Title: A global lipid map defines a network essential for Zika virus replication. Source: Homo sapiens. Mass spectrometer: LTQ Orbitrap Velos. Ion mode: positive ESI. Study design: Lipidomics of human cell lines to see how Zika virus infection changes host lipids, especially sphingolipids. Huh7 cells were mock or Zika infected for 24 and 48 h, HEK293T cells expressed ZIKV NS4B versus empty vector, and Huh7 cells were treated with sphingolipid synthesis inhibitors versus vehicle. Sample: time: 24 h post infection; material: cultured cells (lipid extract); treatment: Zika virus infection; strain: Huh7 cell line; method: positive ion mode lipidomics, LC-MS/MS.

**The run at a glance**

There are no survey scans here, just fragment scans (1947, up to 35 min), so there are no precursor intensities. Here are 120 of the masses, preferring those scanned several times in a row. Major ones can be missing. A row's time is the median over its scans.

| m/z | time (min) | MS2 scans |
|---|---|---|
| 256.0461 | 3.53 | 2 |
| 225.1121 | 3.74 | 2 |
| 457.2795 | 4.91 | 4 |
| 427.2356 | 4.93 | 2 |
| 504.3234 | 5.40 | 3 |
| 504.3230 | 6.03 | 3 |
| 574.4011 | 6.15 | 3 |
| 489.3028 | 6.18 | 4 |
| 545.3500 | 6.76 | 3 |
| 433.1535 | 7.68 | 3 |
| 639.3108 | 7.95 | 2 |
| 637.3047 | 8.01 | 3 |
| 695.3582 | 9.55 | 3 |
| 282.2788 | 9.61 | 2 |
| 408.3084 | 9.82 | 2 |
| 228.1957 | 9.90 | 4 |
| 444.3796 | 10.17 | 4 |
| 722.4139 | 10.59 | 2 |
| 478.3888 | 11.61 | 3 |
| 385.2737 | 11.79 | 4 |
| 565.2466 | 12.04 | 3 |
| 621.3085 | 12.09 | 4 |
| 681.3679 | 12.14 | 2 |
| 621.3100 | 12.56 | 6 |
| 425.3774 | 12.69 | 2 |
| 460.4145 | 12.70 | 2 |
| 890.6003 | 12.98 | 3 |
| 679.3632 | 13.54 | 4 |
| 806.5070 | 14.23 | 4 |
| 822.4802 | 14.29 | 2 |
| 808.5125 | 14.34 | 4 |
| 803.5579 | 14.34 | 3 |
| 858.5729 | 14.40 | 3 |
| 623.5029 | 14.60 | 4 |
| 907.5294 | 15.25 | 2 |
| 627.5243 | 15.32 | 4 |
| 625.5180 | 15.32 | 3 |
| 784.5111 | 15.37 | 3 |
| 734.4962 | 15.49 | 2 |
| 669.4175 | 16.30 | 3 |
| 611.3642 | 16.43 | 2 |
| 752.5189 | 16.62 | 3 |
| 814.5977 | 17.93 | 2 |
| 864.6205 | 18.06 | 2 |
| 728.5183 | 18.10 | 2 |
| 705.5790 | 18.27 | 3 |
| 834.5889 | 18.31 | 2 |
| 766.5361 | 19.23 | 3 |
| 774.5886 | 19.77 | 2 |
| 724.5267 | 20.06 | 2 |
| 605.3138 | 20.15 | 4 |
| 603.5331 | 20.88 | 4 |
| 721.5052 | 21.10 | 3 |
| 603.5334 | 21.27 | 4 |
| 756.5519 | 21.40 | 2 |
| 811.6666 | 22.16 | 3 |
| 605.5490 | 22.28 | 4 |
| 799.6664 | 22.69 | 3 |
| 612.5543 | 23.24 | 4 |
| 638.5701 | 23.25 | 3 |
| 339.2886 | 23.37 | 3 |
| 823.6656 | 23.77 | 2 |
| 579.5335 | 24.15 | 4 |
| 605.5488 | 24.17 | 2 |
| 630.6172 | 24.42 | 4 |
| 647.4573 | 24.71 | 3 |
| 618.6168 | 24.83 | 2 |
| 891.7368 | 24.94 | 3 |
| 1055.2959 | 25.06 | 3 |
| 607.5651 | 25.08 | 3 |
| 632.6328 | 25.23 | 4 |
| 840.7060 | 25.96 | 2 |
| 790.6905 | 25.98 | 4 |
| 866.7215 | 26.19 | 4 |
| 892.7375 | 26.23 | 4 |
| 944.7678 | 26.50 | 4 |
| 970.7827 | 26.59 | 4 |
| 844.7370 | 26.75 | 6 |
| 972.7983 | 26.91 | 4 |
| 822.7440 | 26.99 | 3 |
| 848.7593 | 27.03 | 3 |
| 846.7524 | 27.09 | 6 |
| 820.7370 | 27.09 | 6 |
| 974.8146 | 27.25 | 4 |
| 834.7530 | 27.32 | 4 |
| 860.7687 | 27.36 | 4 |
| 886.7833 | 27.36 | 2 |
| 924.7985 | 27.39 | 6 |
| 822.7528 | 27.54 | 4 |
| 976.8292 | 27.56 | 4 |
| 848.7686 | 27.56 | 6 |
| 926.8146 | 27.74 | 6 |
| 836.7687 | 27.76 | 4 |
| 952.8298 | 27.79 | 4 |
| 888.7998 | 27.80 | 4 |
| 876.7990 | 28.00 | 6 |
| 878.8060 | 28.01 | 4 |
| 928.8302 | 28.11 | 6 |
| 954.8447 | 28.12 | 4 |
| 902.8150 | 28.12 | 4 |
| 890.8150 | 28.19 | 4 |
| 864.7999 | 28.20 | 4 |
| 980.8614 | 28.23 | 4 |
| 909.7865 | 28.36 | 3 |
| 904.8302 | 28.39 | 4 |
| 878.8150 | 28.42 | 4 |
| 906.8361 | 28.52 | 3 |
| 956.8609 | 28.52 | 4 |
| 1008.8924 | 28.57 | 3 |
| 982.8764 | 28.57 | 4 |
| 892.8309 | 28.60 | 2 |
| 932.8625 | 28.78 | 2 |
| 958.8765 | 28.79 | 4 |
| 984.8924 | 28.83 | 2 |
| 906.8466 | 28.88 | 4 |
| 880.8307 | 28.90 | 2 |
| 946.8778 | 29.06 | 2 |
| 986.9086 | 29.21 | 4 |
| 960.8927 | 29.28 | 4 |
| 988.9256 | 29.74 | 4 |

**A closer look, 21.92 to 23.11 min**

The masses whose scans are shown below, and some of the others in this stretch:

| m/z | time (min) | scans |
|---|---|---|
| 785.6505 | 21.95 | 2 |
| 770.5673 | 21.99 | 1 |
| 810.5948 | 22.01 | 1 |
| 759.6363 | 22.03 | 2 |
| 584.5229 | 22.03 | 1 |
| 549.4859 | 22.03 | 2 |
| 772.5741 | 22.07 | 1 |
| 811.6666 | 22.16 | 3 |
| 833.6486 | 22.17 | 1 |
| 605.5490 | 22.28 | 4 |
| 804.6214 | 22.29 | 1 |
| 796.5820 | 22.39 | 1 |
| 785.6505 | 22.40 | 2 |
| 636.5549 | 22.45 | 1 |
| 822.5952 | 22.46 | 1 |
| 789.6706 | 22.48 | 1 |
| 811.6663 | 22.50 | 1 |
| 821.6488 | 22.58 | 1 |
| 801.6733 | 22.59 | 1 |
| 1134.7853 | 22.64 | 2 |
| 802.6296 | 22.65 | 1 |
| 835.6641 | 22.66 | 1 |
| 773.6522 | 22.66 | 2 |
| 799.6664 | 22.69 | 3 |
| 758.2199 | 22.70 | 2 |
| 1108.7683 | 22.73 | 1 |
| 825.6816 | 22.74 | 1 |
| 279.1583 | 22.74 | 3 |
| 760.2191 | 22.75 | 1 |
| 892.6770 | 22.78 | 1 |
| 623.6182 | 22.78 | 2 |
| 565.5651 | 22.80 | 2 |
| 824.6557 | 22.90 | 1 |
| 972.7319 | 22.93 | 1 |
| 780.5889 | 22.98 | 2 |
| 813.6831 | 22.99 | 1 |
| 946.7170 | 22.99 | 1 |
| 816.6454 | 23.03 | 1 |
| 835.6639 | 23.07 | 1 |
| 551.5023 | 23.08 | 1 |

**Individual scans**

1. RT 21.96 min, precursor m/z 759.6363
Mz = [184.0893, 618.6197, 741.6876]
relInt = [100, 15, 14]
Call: Probably PE-Cer 41:1;O2, C43H87N2O6P, as [M+H]+. A better scan would help confirm this. Confidence 0.73.
Annotated peaks:
  m/z 618.6197 C41H80NO2+

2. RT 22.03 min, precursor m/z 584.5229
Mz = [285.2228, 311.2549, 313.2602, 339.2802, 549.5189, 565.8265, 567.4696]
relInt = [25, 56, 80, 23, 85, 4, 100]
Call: Tentative composition C35H70NO5+. Some main peaks are unassigned, so the spectrum may be mixed.

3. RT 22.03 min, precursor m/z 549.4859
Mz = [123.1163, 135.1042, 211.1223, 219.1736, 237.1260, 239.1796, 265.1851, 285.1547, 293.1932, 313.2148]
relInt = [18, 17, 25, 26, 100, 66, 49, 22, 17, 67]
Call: Composition C35H65O4+; not identified further. A better scan would help confirm this.

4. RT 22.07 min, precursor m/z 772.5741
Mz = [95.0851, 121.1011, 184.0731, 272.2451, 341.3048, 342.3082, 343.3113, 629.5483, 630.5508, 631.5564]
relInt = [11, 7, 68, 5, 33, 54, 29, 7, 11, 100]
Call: Tentative composition C43H81NO8P+. The selected precursor is its M+2 isotope peak. Confidence 0.78.

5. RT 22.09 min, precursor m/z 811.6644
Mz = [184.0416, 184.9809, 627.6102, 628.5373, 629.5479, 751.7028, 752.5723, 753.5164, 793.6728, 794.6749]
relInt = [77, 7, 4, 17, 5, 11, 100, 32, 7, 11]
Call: Tentative composition C47H92N2O6P+. A better scan would help confirm this. Some main peaks are unassigned, so the spectrum may be mixed.

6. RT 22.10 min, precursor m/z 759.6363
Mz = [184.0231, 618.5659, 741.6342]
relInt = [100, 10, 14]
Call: Tentative composition C43H88N2O6P+.

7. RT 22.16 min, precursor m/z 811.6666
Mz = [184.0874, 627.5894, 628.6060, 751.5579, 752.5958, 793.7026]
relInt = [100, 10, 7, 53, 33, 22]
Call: Probably SM 42:3;O2, C47H91N2O6P, as [M+H]+. A better scan would help confirm this. Confidence 0.80.
Annotated peaks:
  m/z 184.0874 C13H12O+•
  m/z 752.5958 C44H83NO6P+ (loss of C3H9N)

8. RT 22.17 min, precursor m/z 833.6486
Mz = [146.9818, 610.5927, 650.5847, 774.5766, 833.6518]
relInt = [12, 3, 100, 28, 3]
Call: Elutes with scan 7, and the two masses fit one molecule, C47H91N2O6P, as [M+H]+ there and [M+Na]+ here. Probably SM 42:3;O2, C47H91N2O6P, as [M+Na]+. Confidence 0.82.
Annotated peaks:
  m/z 146.9818 C2H5NaO4P+
  m/z 774.5766 C44H82NNaO6P+ (loss of C3H9N)
  m/z 833.6518 C47H91N2NaO6P+ precursor

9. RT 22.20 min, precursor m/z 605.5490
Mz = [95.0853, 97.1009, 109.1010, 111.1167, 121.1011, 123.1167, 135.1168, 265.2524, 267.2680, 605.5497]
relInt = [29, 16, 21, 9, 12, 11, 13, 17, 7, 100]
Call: Composition C39H73O4+; not identified further. Confidence 0.96. Class: Glycerolipids.
Annotated peaks:
  m/z 95.0853 C7H11+
  m/z 97.1009 C7H13+
  m/z 109.1010 C8H13+
  m/z 111.1167 C8H15+
  m/z 121.1011 C9H13+
  m/z 123.1167 C9H15+
  m/z 135.1168 C10H15+
  m/z 265.2524 C18H33O+
  m/z 267.2680 C18H35O+
  m/z 605.5497 C39H73O4+ precursor

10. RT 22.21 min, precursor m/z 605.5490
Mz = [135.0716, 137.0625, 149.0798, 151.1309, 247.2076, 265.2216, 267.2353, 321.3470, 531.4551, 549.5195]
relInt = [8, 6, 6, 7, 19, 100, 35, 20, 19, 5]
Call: Composition C39H73O4+; not identified further. A better scan would help confirm this.

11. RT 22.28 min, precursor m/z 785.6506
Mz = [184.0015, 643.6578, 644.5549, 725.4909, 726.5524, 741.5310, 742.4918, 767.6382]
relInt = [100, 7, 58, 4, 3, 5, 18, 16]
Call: Composition C45H90N2O6P+; not identified further. A better scan would help confirm this.

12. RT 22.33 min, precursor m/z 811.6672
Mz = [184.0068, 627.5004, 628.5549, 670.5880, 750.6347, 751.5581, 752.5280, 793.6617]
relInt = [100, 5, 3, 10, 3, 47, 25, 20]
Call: Probably SM 42:3;O2, C47H91N2O6P, as [M+H]+. A better scan would help confirm this. Confidence 0.75.
Annotated peaks:
  m/z 670.5880 C40H81NO4P+

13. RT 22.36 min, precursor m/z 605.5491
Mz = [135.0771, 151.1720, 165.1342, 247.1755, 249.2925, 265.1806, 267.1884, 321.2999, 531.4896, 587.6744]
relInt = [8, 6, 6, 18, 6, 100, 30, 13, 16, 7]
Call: Composition C39H73O4+; not identified further. A better scan would help confirm this.

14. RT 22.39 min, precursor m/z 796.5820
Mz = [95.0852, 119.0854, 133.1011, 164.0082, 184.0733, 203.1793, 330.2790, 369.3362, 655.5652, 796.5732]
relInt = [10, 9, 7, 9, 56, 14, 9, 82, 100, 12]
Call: Composition C45H83NO8P+; not identified further. Confidence 1.00. Class: Glycerophospholipids.
Annotated peaks:
  m/z 95.0852 C7H11+
  m/z 119.0854 C9H11+
  m/z 133.1011 C10H13+
  m/z 184.0733 C5H15NO4P+
  m/z 203.1793 C15H23+
  m/z 330.2790 C22H36NO+
  m/z 369.3362 C23H45O3+
  m/z 655.5652 C43H75O4+

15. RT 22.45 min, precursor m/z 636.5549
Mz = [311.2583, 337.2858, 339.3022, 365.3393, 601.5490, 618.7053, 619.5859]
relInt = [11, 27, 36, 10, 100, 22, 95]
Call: Reads as inorganic or metal-containing ion. Confidence 0.80.

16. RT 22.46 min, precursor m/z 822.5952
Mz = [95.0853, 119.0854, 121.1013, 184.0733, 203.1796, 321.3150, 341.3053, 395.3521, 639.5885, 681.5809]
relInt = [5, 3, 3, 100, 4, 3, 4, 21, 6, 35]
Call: Tentative composition C47H85NO8P+. Confidence 0.80. Class: Glycerophospholipids.
Annotated peaks:
  m/z 95.0853 C7H11+
  m/z 184.0733 C5H15NO4P+
  m/z 203.1796 C15H23+
  m/z 341.3053 C21H41O3+
  m/z 395.3521 C25H47O3+
  m/z 681.5809 C45H77O4+

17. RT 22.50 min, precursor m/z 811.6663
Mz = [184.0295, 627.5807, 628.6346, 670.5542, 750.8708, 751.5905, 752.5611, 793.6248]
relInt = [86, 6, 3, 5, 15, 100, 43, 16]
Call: Tentative composition C45H93N2NaO6P+. A better scan would help confirm this.

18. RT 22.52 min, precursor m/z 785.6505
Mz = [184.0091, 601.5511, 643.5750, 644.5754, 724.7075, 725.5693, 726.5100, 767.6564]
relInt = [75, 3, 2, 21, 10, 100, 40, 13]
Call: Tentative composition C45H90N2O6P+. A better scan would help confirm this. Some main peaks are unassigned, so the spectrum may be mixed.

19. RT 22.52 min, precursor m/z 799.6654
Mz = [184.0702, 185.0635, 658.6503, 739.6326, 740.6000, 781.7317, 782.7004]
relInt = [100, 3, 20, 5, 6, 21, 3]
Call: Tentative composition C46H92N2O6P+.

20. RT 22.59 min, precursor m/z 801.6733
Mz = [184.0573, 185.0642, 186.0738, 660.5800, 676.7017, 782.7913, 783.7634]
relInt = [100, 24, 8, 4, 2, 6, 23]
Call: Tentative composition C46H92N2O6P+. The selected precursor is its M+2 isotope peak.

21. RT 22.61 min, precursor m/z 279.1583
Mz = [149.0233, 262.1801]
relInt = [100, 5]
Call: Likely formula C16H22O4 ([M+H]+, ion C16H23O4+). Confidence 0.99. Class: Benzene and substituted derivatives.
Annotated peaks:
  m/z 149.0233 C8H5O3+

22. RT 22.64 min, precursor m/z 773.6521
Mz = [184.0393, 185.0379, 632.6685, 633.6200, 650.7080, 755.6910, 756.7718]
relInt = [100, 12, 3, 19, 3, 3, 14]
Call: Tentative composition C44H90N2O6P+.

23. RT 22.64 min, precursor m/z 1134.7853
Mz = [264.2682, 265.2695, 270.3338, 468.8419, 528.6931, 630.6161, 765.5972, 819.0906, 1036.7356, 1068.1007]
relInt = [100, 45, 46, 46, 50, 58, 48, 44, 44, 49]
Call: Tentative composition C60H112NO18+.

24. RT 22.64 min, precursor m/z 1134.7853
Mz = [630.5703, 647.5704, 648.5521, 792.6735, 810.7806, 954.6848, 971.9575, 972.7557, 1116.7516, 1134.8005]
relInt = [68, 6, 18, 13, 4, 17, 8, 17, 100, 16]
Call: Tentative composition C60H112NO18+. A better scan would help confirm this. Confidence 0.71.
Structure candidates for C60H111NO18 [M+H]+, most likely first:
  CCCCCCCCC=CCCCCCCCCCCCCCC(=O)NC(COC1OC(CO)C(OC2OC(CO)C(OC3OC(CO)C(O)C(O)C3O)C(O)C2O)C(O)C1O)C(O)C=CCCCCCCCCCCCCC 11%
  iGb3Cer d18:1/24:1, CCCCCCCCC=CCCCCCCCCCCCCCC(=O)NC(COC1OC(CO)C(OC2OC(CO)C(O)C(OC3OC(CO)C(O)C(O)C3O)C2O)C(O)C1O)C(O)C=CCCCCCCCCCCCCC 4%
  other 85%
Annotated peaks:
  m/z 954.6848 C53H96NO13+
  m/z 972.7557 C51H106NO15+
  m/z 1116.7516 C60H108O18+•

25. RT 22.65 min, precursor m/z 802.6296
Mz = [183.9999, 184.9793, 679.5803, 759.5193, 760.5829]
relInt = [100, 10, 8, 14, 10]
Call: Tentative composition C45H89NO8P+. Confidence 0.72.
Annotated peaks:
  m/z 183.9999 C3H7NO6P+
  m/z 679.5803 C42H80O4P+
  m/z 760.5829 C42H83NO8P+ (loss of C3H6)

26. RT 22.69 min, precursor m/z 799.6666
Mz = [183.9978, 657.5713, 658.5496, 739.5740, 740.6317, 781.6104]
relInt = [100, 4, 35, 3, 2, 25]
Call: Composition C46H92N2O6P+; not identified further. A better scan would help confirm this. Some main peaks are unassigned, so the spectrum may be mixed.

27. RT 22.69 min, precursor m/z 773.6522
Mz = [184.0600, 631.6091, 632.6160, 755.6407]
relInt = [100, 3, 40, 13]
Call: Tentative composition C44H90N2O6P+. A better scan would help confirm this.

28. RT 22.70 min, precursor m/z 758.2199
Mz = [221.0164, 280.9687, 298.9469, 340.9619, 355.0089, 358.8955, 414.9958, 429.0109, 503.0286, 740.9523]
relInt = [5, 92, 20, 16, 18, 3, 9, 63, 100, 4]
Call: Reads as siloxane background ion. A better scan would help confirm this. Confidence 0.93.

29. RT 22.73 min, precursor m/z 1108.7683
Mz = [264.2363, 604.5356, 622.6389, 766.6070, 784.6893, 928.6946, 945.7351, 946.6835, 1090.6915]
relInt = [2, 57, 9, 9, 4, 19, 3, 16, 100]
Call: Tentative composition C58H110NO18+. A better scan would help confirm this. Some main peaks are unassigned, so the spectrum may be mixed.

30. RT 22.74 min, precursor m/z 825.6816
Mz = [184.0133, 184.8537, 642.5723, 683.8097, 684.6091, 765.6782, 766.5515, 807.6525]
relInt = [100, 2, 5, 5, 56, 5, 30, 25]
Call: Tentative composition C48H94N2O6P+. A better scan would help confirm this.

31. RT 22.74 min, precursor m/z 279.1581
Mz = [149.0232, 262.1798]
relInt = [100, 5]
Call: Likely formula C16H22O4 ([M+H]+, ion C16H23O4+). Confidence 0.77. Class: Benzene and substituted derivatives.
Structure candidates for C16H22O4 [M+H]+, most likely first:
  Dibutyl phthalate, CCCCOC(=O)c1ccccc1C(=O)OCCCC 27%
  Diisobutyl phthalate, CC(C)COC(=O)c1ccccc1C(=O)OCC(C)C 6%
  Octyl hydrogen phthalate, CCCCCCCCOC(=O)c1ccccc1C(=O)O 6%
  other 61%
Annotated peaks:
  m/z 149.0232 C8H5O3+

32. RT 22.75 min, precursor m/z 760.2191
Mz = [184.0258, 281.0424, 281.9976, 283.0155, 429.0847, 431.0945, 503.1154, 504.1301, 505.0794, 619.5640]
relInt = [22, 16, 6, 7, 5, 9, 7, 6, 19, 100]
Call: Reads as siloxane background ion. A better scan would help confirm this. Confidence 0.93.

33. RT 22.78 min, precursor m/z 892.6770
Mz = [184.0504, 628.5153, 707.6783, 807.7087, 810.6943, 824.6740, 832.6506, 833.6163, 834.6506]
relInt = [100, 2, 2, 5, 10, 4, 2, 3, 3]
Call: Composition C52H95NO8P+; not identified further. A better scan would help confirm this.

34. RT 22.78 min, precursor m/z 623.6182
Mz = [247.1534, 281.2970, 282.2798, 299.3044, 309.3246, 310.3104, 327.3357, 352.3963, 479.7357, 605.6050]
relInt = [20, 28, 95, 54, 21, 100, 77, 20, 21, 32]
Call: Reads as inorganic or metal-containing ion. A better scan would help confirm this. Confidence 0.78.

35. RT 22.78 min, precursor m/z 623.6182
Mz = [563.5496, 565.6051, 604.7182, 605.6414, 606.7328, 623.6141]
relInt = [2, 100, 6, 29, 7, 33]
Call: Reads as inorganic or metal-containing ion. A better scan would help confirm this. Confidence 0.78.

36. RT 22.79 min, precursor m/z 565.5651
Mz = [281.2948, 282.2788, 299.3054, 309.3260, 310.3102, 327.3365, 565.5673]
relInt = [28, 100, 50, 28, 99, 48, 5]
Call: [M+H]+ of C36H72N2O2; a weak lead is N-[2-(hexadecanoylamino)ethyl]octadecanamide, CCCCCCCCCCCCCCCCCC(=O)NCCNC(=O)CCCCCCCCCCCCCCC or something close to it. Confidence 0.62. Class: Fatty Acyls.
Annotated peaks:
  m/z 281.2948 C18H37N2+
  m/z 282.2788 C18H36NO+
  m/z 299.3054 C18H39N2O+
  m/z 309.3260 C20H41N2+
  m/z 310.3102 C20H40NO+
  m/z 327.3365 C20H43N2O+
  m/z 565.5673 C36H73N2O2+ precursor

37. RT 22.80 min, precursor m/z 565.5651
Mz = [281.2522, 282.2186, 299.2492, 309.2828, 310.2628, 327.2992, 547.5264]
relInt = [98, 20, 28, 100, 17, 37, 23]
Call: Composition C36H73N2O2+; not identified further. A better scan would help confirm this. Some main peaks are unassigned, so the spectrum may be mixed.

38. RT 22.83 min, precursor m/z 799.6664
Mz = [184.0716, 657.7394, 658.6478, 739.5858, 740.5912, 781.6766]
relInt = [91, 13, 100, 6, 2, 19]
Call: Composition C46H92N2O6P+; not identified further. A better scan would help confirm this.

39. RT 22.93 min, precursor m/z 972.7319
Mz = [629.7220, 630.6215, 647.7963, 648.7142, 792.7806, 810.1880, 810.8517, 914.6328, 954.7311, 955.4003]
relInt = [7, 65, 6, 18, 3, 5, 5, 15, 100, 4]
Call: Composition C54H102NO13+; not identified further.

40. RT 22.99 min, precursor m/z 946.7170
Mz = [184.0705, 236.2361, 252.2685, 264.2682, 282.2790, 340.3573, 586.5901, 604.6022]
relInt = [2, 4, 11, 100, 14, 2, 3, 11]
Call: Likely formula C52H99NO13 ([M+H]+, ion C52H100NO13+). Confidence 0.98. Class: Sphingolipids.
Annotated peaks:
  m/z 252.2685 C17H34N+
  m/z 264.2682 C18H34N+
  m/z 282.2790 C18H36NO+
  m/z 604.6022 C40H78NO2+

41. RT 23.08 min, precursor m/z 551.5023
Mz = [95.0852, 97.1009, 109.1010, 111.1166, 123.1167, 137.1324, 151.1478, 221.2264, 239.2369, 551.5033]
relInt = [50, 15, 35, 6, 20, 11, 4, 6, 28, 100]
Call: Composition C35H67O4+; not identified further. Confidence 1.00.
Annotated peaks:
  m/z 95.0852 C7H11+
  m/z 97.1009 C7H13+
  m/z 109.1010 C8H13+
  m/z 111.1166 C8H15+
  m/z 123.1167 C9H15+
  m/z 137.1324 C10H17+
  m/z 151.1478 C11H19+
  m/z 221.2264 C16H29+
  m/z 239.2369 C16H31O+
  m/z 551.5033 C35H67O4+ precursor

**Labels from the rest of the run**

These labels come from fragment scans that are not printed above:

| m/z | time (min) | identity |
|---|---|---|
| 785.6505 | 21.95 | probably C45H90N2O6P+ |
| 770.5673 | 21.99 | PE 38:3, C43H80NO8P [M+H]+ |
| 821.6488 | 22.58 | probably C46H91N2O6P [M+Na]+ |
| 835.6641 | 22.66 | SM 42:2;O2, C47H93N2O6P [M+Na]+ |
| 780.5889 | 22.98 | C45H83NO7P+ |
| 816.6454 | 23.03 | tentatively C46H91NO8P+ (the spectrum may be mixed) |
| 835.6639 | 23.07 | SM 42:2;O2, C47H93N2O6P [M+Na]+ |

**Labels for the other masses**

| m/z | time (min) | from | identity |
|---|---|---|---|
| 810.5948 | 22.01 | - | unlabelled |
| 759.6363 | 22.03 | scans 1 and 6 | likely PE-Cer 41:1;O2, C43H87N2O6P [M+H]+ |
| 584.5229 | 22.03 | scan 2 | tentatively C35H70NO5+ (the spectrum may be mixed) |
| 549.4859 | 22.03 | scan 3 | probably C35H65O4+ |
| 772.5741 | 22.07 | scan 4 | perhaps an isotope peak of C43H81NO8P+ |
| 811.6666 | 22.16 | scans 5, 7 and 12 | likely SM 42:3;O2, C47H91N2O6P [M+H]+ |
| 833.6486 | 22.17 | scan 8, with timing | probably [M+Na]+ of the molecule that gives 811.6666 (likely SM 42:3;O2) |
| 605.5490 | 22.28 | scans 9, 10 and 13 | C39H73O4+ |
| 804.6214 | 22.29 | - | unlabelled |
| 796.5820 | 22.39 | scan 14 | C45H83NO8P+ |
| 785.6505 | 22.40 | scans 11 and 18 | probably C45H90N2O6P+ |
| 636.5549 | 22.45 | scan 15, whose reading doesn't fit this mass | unlabelled |
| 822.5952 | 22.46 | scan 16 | tentatively C47H85NO8P+ |
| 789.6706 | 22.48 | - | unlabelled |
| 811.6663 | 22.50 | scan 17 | tentatively C45H93N2NaO6P+ |
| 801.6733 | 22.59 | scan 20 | perhaps an isotope peak of C46H92N2O6P+ |
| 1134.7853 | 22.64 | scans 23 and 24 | tentatively C60H112NO18+ |
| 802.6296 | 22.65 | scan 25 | tentatively C45H89NO8P+ |
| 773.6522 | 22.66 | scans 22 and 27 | tentatively C44H90N2O6P+ |
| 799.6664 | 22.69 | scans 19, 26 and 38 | tentatively C46H92N2O6P+ |
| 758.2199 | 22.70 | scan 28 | probably a siloxane background ion |
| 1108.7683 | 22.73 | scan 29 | tentatively C58H110NO18+ (the spectrum may be mixed) |
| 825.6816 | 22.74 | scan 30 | tentatively C48H94N2O6P+ |
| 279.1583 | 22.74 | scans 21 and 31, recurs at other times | probably C16H22O4 [M+H]+ (perhaps background, or a peak's tail) |
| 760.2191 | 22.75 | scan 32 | probably a siloxane background ion |
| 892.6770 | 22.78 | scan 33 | probably C52H95NO8P+ |
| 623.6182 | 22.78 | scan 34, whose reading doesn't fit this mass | unlabelled |
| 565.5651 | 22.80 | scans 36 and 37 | tentatively N-[2-(hexadecanoylamino)ethyl]octadecanamide or an isomer, C36H72N2O2 [M+H]+, usually a lab contaminant |
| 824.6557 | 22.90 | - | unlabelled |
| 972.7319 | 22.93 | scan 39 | probably C54H102NO13+ |
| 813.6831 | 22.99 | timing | probably [M+H]+ of the molecule that gives 835.6639 (SM 42:2;O2) |
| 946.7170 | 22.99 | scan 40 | probably C52H99NO13 [M+H]+ |
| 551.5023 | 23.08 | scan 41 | C35H67O4+ |

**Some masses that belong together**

- At 22.16 min, 2 masses probably come from one molecule, likely SM 42:3;O2 (C47H91N2O6P): 811.6666 [M+H]+ and 833.6486 [M+Na]+.
- At 23.07 min, 2 masses probably come from one molecule, SM 42:2;O2 (C47H93N2O6P): 835.6639 [M+Na]+ and 813.6831 [M+H]+.